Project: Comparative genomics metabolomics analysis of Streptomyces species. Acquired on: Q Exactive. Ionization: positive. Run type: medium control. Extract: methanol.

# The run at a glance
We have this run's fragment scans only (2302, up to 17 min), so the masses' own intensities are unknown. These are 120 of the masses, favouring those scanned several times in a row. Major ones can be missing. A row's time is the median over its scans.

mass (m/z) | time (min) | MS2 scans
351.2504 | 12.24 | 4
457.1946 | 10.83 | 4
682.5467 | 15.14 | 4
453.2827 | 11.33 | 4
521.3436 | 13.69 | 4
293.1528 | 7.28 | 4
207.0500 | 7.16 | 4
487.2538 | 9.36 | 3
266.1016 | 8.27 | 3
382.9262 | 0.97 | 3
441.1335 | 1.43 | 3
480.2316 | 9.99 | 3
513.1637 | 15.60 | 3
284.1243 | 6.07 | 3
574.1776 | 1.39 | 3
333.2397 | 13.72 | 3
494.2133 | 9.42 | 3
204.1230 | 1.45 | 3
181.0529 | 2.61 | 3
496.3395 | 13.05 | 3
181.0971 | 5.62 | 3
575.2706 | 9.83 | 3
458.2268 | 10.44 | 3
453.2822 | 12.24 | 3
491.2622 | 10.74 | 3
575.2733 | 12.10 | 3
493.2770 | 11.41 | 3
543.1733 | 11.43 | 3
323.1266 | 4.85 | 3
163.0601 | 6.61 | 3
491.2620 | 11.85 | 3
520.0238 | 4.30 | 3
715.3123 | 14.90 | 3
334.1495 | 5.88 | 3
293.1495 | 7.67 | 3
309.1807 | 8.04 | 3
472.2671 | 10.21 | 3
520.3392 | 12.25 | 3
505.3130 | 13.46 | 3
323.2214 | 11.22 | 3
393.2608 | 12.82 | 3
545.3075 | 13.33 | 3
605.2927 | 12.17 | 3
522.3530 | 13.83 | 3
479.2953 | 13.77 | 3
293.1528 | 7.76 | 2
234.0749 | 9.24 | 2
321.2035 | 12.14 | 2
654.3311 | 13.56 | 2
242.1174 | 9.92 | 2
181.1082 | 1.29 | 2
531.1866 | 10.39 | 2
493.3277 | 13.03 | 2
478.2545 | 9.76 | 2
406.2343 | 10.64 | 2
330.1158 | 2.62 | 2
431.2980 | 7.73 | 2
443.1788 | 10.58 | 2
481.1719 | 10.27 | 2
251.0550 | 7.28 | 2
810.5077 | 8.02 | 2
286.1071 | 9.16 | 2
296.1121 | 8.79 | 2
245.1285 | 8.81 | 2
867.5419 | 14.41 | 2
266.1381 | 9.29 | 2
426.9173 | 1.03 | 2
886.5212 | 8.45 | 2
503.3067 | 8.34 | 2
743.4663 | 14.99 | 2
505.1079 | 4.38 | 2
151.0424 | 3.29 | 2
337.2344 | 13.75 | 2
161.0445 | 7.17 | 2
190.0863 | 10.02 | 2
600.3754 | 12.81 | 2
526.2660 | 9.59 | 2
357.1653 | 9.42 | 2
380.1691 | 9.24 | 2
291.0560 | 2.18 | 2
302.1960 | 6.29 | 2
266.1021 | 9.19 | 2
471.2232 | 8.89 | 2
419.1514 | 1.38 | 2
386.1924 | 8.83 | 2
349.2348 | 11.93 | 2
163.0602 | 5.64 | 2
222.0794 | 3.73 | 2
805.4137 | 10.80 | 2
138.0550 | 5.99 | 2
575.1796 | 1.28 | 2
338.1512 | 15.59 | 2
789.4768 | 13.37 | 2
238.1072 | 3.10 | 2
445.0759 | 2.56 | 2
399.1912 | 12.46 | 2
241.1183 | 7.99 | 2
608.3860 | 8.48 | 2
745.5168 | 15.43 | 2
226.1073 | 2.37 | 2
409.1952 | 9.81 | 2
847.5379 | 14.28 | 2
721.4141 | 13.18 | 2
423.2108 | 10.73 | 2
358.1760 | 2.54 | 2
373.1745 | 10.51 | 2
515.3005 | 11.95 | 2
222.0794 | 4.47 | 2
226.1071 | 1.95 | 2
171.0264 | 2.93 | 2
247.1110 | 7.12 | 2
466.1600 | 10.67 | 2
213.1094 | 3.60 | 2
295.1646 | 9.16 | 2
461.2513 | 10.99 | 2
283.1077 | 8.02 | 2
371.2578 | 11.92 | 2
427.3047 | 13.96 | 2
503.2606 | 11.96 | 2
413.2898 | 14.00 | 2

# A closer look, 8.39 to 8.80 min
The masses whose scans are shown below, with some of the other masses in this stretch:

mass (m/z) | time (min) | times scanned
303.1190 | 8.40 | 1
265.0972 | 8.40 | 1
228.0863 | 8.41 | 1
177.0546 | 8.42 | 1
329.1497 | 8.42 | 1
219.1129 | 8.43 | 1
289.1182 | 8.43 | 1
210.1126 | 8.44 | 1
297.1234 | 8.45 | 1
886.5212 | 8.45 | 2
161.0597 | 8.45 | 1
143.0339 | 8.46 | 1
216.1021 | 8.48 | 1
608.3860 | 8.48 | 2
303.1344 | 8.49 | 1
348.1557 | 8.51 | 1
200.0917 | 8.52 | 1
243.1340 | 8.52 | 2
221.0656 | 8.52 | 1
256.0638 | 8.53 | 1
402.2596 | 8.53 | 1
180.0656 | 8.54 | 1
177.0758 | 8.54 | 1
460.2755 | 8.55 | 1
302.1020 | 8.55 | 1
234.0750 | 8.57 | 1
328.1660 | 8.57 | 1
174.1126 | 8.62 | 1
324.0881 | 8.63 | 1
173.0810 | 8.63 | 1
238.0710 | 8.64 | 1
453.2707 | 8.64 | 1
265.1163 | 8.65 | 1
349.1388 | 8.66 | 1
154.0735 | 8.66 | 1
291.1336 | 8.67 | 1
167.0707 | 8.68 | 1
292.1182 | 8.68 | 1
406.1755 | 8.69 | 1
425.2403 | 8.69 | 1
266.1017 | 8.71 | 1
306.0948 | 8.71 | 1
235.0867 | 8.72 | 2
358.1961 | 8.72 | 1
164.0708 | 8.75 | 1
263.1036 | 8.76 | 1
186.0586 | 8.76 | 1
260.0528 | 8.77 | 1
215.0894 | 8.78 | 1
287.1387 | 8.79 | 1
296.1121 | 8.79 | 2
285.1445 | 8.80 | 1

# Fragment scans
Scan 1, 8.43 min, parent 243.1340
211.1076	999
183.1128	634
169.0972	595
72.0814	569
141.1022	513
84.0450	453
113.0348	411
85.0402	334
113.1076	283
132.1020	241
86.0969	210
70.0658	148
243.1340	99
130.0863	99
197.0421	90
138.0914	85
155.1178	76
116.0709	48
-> C11H19N2O4+; most likely C11H18N2O4 as [M+H]+. No structure assigned. (p = 0.96). Likely class: Carboxylic acids and derivatives.
Peak formulas, by exact mass: 70.0658 = C4H8N+; 72.0814 = C4H10N+; 84.0450 = C4H6NO+; 85.0402 = C3H5N2O+; 86.0969 = C5H12N+; 113.0348 = C4H5N2O2+; 113.1076 = C6H13N2+; 116.0709 = C5H10NO2+; 130.0863 = C6H12NO2+; 132.1020 = C6H14NO2+; 138.0914 = C8H12NO+; 141.1022 = C7H13N2O+; 155.1178 = C8H15N2O+ (C3H4O3 lost); 169.0972 = C8H13N2O2+ (C3H6O2 lost); 183.1128 = C9H15N2O2+ (C2H4O2 lost); 211.1076 = C10H15N2O3+ (CH4O lost); 243.1340 = C11H19N2O4+ precursor

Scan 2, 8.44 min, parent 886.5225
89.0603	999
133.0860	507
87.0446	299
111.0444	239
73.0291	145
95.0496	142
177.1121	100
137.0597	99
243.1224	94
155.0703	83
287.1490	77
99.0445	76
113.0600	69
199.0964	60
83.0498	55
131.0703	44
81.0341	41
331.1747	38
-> By mass alone: 155.0703 C8H11O3+, 133.0860 C6H13O3+, 113.0600 C6H9O2+, 111.0444 C6H7O2+, 99.0445 C5H7O2+, 95.0496 C6H7O+, 89.0603 C4H9O2+, 87.0446 C4H7O2+, 83.0498 C5H7O+. Formula: undetermined. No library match.

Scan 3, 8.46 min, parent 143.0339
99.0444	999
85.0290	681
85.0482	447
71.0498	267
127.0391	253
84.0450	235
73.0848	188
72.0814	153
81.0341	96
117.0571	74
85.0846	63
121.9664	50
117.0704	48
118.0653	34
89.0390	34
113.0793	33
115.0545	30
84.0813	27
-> Ion formula C6H7O4+; adduct and structure open. May be an in-source fragment. (p = 0.99).
Peak formulas, by exact mass: 71.0498 = C4H7O+ (C2O3 lost); 81.0341 = C5H5O+ (CH2O3 lost); 85.0290 = C4H5O2+ (C2H2O2 lost); 99.0444 = C5H7O2+ (CO2 lost)

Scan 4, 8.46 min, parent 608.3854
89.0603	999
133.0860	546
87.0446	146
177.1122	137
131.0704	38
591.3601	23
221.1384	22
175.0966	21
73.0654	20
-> Tentative: HO-PEG13-OH (C26H54O14, [M+NH4]+), OCCOCCOCCOCCOCCOCCOCCOCCOCCOCCOCCOCCOCCO, or a close isomer.
Peak formulas, by exact mass: 73.0654 = C4H9O+; 87.0446 = C4H7O2+; 89.0603 = C4H9O2+; 133.0860 = C6H13O3+; 177.1122 = C8H17O4+; 221.1384 = C10H21O5+

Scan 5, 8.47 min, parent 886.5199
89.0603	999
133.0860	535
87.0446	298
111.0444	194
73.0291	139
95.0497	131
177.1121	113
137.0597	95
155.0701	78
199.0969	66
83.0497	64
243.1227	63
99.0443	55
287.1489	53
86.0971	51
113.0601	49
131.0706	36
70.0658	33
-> By mass alone: 133.0860 C6H13O3+, 111.0444 C6H7O2+, 99.0443 C5H7O2+, 95.0497 C6H7O+, 89.0603 C4H9O2+, 87.0446 C4H7O2+, 83.0497 C5H7O+. Formula: undetermined. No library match.

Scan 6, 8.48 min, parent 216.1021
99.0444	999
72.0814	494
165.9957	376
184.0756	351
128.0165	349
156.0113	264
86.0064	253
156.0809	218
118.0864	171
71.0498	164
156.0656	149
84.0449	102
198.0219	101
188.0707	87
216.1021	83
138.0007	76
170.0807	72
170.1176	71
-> Mass differences fit CH4O to 184.0756, C2H4O2 to 156.0809. By mass alone: 156.0809 C11H10N+, 84.0449 C4H6NO+, 71.0498 C4H7O+. Formula: undetermined. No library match.

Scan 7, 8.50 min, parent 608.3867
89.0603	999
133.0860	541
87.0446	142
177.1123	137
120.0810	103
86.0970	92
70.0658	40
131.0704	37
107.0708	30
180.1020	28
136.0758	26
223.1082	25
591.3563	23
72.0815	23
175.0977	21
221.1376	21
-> Ion formula C26H58NO14+; adduct and structure open. (p = 0.99). Likely class: Organooxygen compounds.
Peak formulas, by exact mass: 87.0446 = C4H7O2+; 89.0603 = C4H9O2+; 133.0860 = C6H13O3+; 177.1123 = C8H17O4+

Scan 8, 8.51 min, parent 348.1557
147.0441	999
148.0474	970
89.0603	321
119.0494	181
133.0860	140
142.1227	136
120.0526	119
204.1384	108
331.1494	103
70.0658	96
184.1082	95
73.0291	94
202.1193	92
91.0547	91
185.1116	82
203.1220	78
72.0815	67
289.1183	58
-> By mass alone: 142.1227 C8H16NO+, 133.0860 C6H13O3+, 91.0547 C7H7+, 89.0603 C4H9O2+. Formula: undetermined. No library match.

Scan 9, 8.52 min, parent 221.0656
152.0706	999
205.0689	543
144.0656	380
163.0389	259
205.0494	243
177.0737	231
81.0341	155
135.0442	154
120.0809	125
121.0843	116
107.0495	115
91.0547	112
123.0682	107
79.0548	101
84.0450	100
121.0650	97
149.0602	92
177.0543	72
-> By mass alone: 152.0706 C8H10NO2+, 144.0656 C6H10NO3+, 84.0450 C4H6NO+, 81.0341 C5H5O+, 79.0548 C6H7+. Formula: undetermined. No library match.

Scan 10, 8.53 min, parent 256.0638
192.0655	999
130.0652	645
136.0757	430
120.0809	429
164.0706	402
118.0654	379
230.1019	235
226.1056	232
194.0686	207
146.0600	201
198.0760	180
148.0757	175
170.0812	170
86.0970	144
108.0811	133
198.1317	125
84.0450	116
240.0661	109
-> C11H14NO4S+; most likely C11H13NO4S as [M+H]+. No structure assigned. (p = 0.75).
Peak formulas, by exact mass: 84.0450 = C4H6NO+; 108.0811 = C7H10N+; 118.0654 = C8H8N+; 120.0809 = C8H10N+; 130.0652 = C9H8N+; 136.0757 = C8H10NO+; 146.0600 = C9H8NO+; 148.0757 = C9H10NO+; 164.0706 = C9H10NO2+ (C2H4O2S lost); 170.0812 = C8H12NO3+ (C3H2OS lost); 192.0655 = C10H10NO3+ (CH4OS lost); 198.0760 = C9H12NO4+ (C2H2S lost)

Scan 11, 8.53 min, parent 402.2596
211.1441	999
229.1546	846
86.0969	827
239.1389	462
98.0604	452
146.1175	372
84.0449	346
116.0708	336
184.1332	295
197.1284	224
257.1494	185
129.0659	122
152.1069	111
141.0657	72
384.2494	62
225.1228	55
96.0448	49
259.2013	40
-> C19H36N3O6+; most likely C19H35N3O6 as [M+H]+. No structure assigned. (p = 1.00). Likely class: Polypeptides.
Peak formulas, by exact mass: 84.0449 = C4H6NO+; 86.0969 = C5H12N+; 96.0448 = C5H6NO+; 98.0604 = C5H8NO+; 116.0708 = C5H10NO2+; 129.0659 = C5H9N2O2+; 141.0657 = C6H9N2O2+; 146.1175 = C7H16NO2+; 152.1069 = C9H14NO+; 184.1332 = C10H18NO2+; 197.1284 = C10H17N2O2+; 211.1441 = C11H19N2O2+; 225.1228 = C11H17N2O3+; 229.1546 = C11H21N2O3+; 239.1389 = C12H19N2O3+; 257.1494 = C12H21N2O4+; 384.2494 = C19H34N3O5+ (H2O lost)

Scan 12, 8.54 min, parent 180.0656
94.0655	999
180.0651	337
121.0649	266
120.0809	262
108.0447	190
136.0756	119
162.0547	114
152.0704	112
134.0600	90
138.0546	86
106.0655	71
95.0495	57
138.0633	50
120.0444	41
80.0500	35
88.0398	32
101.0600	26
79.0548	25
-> Best structure, with high confidence: 4-Acetamidobenzoic acid, CC(=O)Nc1ccc(C(=O)O)cc1 (C9H9NO3, [M+H]+). (p = 0.93). Likely class: Benzene and substituted derivatives. This scan alone may not settle the call.
Candidates for C9H9NO3 [M+H]+, with the chance of each: 93% 4-Acetamidobenzoic acid, CC(=O)Nc1ccc(C(=O)O)cc1; 7% other
Peak formulas, by exact mass: 94.0655 = C6H8N+ (C3H2O3 lost); 95.0495 = C6H7O+ (C3H3NO2 lost); 106.0655 = C7H8N+ (C2H2O3 lost); 108.0447 = C6H6NO+ (C3H4O2 lost); 120.0444 = C7H6NO+ (C2H4O2 lost); 121.0649 = C8H9O+ (CHNO2 lost); 134.0600 = C8H8NO+ (CH2O2 lost); 136.0756 = C8H10NO+ (CO2 lost); 138.0546 = C7H8NO2+ (C2H2O lost); 152.0704 = C8H10NO2+ (CO lost); 162.0547 = C9H8NO2+ (H2O lost); 180.0651 = C9H10NO3+ precursor

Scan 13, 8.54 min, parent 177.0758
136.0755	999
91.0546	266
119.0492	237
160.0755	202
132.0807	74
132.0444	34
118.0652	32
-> Ion formula probably C7H13O5+. Some main peaks are unassigned, so the spectrum may be mixed.

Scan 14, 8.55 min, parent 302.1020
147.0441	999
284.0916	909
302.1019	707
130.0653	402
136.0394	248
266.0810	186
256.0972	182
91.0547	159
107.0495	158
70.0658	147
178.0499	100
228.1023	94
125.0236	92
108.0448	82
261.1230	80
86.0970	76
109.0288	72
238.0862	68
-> Ion formula probably C16H16NO5+. (p = 0.72).
Peak formulas, by exact mass: 70.0658 = C4H8N+; 91.0547 = C7H7+; 107.0495 = C7H7O+; 108.0448 = C6H6NO+; 109.0288 = C6H5O2+; 125.0236 = C6H5O3+; 130.0653 = C9H8N+; 136.0394 = C7H6NO2+; 147.0441 = C9H7O2+; 178.0499 = C9H8NO3+; 228.1023 = C14H14NO2+ (C2H2O3 lost); 238.0862 = C15H12NO2+ (CH2O2 + H2O lost); 256.0972 = C15H14NO3+ (CH2O2 lost); 266.0810 = C16H12NO3+ (2 H2O lost); 284.0916 = C16H14NO4+ (H2O lost); 302.1019 = C16H16NO5+ precursor

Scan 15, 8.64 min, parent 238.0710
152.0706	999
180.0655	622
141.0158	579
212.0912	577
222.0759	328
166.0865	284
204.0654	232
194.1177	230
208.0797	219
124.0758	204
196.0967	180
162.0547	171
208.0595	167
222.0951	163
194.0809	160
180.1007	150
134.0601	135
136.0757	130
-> C11H12NO5+; most likely C11H11NO5 as [M+H]+. No structure assigned. (p = 0.82).
Peak formulas, by exact mass: 124.0758 = C7H10NO+; 134.0601 = C8H8NO+; 136.0757 = C8H10NO+; 152.0706 = C8H10NO2+ (C3H2O3 lost); 162.0547 = C9H8NO2+ (C2H4O3 lost); 166.0865 = C9H12NO2+ (C2O3 lost); 180.0655 = C9H10NO3+ (C2H2O2 lost); 194.0809 = C10H12NO3+ (CO2 lost)

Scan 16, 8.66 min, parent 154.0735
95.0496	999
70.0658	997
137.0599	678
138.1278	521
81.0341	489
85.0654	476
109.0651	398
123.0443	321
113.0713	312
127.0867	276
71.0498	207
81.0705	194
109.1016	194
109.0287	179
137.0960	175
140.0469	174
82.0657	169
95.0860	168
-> By mass alone: 123.0443 C7H7O2+, 113.0713 C5H9N2O+, 109.0651 C7H9O+, 109.0287 C6H5O2+, 95.0496 C6H7O+, 85.0654 C5H9O+, 82.0657 C5H8N+, 81.0705 C6H9+, 81.0341 C5H5O+. Formula: undetermined. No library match.

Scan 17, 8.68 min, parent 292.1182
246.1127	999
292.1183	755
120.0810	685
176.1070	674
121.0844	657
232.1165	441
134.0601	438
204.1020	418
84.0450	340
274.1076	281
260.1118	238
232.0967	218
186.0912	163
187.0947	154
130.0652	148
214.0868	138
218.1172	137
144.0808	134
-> Ion formula C15H18NO5+; adduct and structure open. (p = 0.98).
Peak formulas, by exact mass: 84.0450 = C4H6NO+; 120.0810 = C8H10N+; 130.0652 = C9H8N+; 134.0601 = C8H8NO+; 144.0808 = C10H10N+; 176.1070 = C11H14NO+; 186.0912 = C12H12NO+; 204.1020 = C12H14NO2+ (C3H4O3 lost); 214.0868 = C13H12NO2+ (C2H6O3 lost); 218.1172 = C13H16NO2+ (C2H2O3 lost); 232.0967 = C13H14NO3+ (C2H4O2 lost); 246.1127 = C14H16NO3+ (CH2O2 lost); 274.1076 = C15H16NO4+ (H2O lost); 292.1183 = C15H18NO5+ precursor

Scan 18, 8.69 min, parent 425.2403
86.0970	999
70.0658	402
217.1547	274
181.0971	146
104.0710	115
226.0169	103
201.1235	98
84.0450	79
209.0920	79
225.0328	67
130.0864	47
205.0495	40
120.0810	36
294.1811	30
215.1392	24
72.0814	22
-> By mass alone: 104.0710 C4H10NO2+, 86.0970 C5H12N+, 84.0450 C4H6NO+. Formula: undetermined. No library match.

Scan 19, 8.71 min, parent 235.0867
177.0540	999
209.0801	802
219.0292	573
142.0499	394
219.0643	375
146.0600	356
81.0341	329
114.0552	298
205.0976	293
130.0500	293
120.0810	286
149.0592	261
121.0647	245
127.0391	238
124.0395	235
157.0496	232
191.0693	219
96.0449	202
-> By mass alone: 142.0499 C6H8NO3+, 130.0500 C5H8NO3+, 121.0647 C8H9O+, 114.0552 C5H8NO2+, 96.0449 C5H6NO+, 81.0341 C5H5O+. Formula: undetermined. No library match.

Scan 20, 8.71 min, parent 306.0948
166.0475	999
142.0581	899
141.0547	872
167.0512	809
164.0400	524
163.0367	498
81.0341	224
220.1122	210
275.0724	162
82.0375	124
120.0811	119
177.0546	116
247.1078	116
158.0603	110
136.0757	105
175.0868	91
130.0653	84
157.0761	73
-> Ion formula probably C13H17NNaO6+. This ion alone may not settle the call. (p = 0.89).
Peak formulas, by exact mass: 81.0341 = C5H5O+; 120.0811 = C8H10N+; 130.0653 = C9H8N+; 136.0757 = C8H10NO+; 141.0547 = C7H9O3+; 158.0603 = C10H8NO+; 163.0367 = C7H8NaO3+; 166.0475 = C6H9NNaO3+; 177.0546 = C10H9O3+

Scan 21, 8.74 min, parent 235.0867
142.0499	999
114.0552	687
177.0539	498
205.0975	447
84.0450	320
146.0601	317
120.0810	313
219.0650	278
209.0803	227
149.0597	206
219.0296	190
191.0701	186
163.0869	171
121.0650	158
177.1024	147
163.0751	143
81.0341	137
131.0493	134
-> By mass alone: 142.0499 C6H8NO3+, 121.0650 C8H9O+, 114.0552 C5H8NO2+, 84.0450 C4H6NO+, 81.0341 C5H5O+. Formula: undetermined. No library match.

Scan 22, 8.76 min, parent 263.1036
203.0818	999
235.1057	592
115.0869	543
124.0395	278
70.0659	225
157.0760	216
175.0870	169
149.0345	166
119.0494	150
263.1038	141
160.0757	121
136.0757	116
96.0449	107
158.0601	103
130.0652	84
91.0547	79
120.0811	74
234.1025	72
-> Mass differences fit C2H4O2 to 203.0818. By mass alone: 157.0760 C10H9N2+, 149.0345 C7H5N2O2+, 136.0757 C8H10NO+, 130.0652 C9H8N+, 124.0395 C6H6NO2+, 120.0811 C8H10N+, 115.0869 C5H11N2O+, 96.0449 C5H6NO+, 91.0547 C7H7+. Formula: undetermined. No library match.

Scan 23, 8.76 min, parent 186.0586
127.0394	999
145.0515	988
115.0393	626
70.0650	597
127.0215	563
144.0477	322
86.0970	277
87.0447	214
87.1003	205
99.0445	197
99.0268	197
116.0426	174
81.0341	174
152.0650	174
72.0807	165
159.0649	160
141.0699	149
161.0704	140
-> Ion formula probably C8H12NO2S+. This scan alone may not settle the call. Some main peaks are unassigned, so the spectrum may be mixed.

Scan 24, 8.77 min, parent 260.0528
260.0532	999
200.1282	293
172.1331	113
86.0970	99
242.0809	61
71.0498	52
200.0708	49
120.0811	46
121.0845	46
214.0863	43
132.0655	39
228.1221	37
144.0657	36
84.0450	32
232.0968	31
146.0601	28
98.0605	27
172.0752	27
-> Ion formula C11H11NNaO5+; adduct and structure open. This ion alone may not settle the call.

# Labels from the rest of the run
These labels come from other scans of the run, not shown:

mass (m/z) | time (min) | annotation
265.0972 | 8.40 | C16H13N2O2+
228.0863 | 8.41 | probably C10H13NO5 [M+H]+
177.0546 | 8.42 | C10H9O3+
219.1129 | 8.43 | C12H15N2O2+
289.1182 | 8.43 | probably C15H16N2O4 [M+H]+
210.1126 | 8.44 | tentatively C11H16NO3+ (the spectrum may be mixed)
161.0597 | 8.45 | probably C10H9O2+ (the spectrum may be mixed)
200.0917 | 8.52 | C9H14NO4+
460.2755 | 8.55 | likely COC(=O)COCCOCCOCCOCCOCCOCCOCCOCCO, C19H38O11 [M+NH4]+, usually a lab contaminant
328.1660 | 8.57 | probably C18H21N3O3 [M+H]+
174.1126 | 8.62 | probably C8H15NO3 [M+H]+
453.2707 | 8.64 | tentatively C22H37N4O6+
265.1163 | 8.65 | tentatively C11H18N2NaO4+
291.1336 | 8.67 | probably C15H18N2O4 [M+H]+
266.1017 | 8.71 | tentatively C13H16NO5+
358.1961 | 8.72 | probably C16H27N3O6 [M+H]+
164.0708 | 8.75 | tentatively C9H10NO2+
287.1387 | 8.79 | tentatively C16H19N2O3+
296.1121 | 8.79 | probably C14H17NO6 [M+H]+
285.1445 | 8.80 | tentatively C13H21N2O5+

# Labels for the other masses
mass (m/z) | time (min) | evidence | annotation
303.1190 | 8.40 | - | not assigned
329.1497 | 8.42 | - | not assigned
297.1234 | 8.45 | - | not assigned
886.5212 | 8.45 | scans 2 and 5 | not assigned
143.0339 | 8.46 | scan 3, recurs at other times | C6H7O4+ (perhaps background, or a peak's tail)
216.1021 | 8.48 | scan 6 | not assigned
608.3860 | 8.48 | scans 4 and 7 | tentatively HO-PEG13-OH or an isomer, C26H54O14 [M+NH4]+, usually a lab contaminant
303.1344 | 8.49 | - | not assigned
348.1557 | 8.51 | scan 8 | not assigned
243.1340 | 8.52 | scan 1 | probably C11H18N2O4 [M+H]+
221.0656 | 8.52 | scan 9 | not assigned
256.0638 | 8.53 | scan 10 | probably C11H13NO4S [M+H]+
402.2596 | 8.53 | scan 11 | probably C19H35N3O6 [M+H]+
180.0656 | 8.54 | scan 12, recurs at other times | likely 4-Acetamidobenzoic acid, C9H9NO3 [M+H]+ (perhaps background, or a peak's tail)
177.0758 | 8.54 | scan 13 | tentatively C7H13O5+ (the spectrum may be mixed)
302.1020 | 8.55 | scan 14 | tentatively C16H16NO5+
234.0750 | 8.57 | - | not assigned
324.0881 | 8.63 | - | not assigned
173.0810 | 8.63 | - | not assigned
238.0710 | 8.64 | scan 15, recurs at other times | probably C11H11NO5 [M+H]+ (perhaps background, or a peak's tail)
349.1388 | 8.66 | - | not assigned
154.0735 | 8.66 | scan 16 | not assigned
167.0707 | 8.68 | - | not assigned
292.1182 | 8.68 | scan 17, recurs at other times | C15H18NO5+ (perhaps background, or a peak's tail)
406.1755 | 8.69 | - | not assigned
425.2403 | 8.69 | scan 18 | not assigned
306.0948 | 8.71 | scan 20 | tentatively C13H17NNaO6+
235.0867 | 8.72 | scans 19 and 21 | not assigned
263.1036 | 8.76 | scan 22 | not assigned
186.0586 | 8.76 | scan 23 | tentatively C8H12NO2S+ (the spectrum may be mixed)
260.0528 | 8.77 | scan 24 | probably C11H11NNaO5+
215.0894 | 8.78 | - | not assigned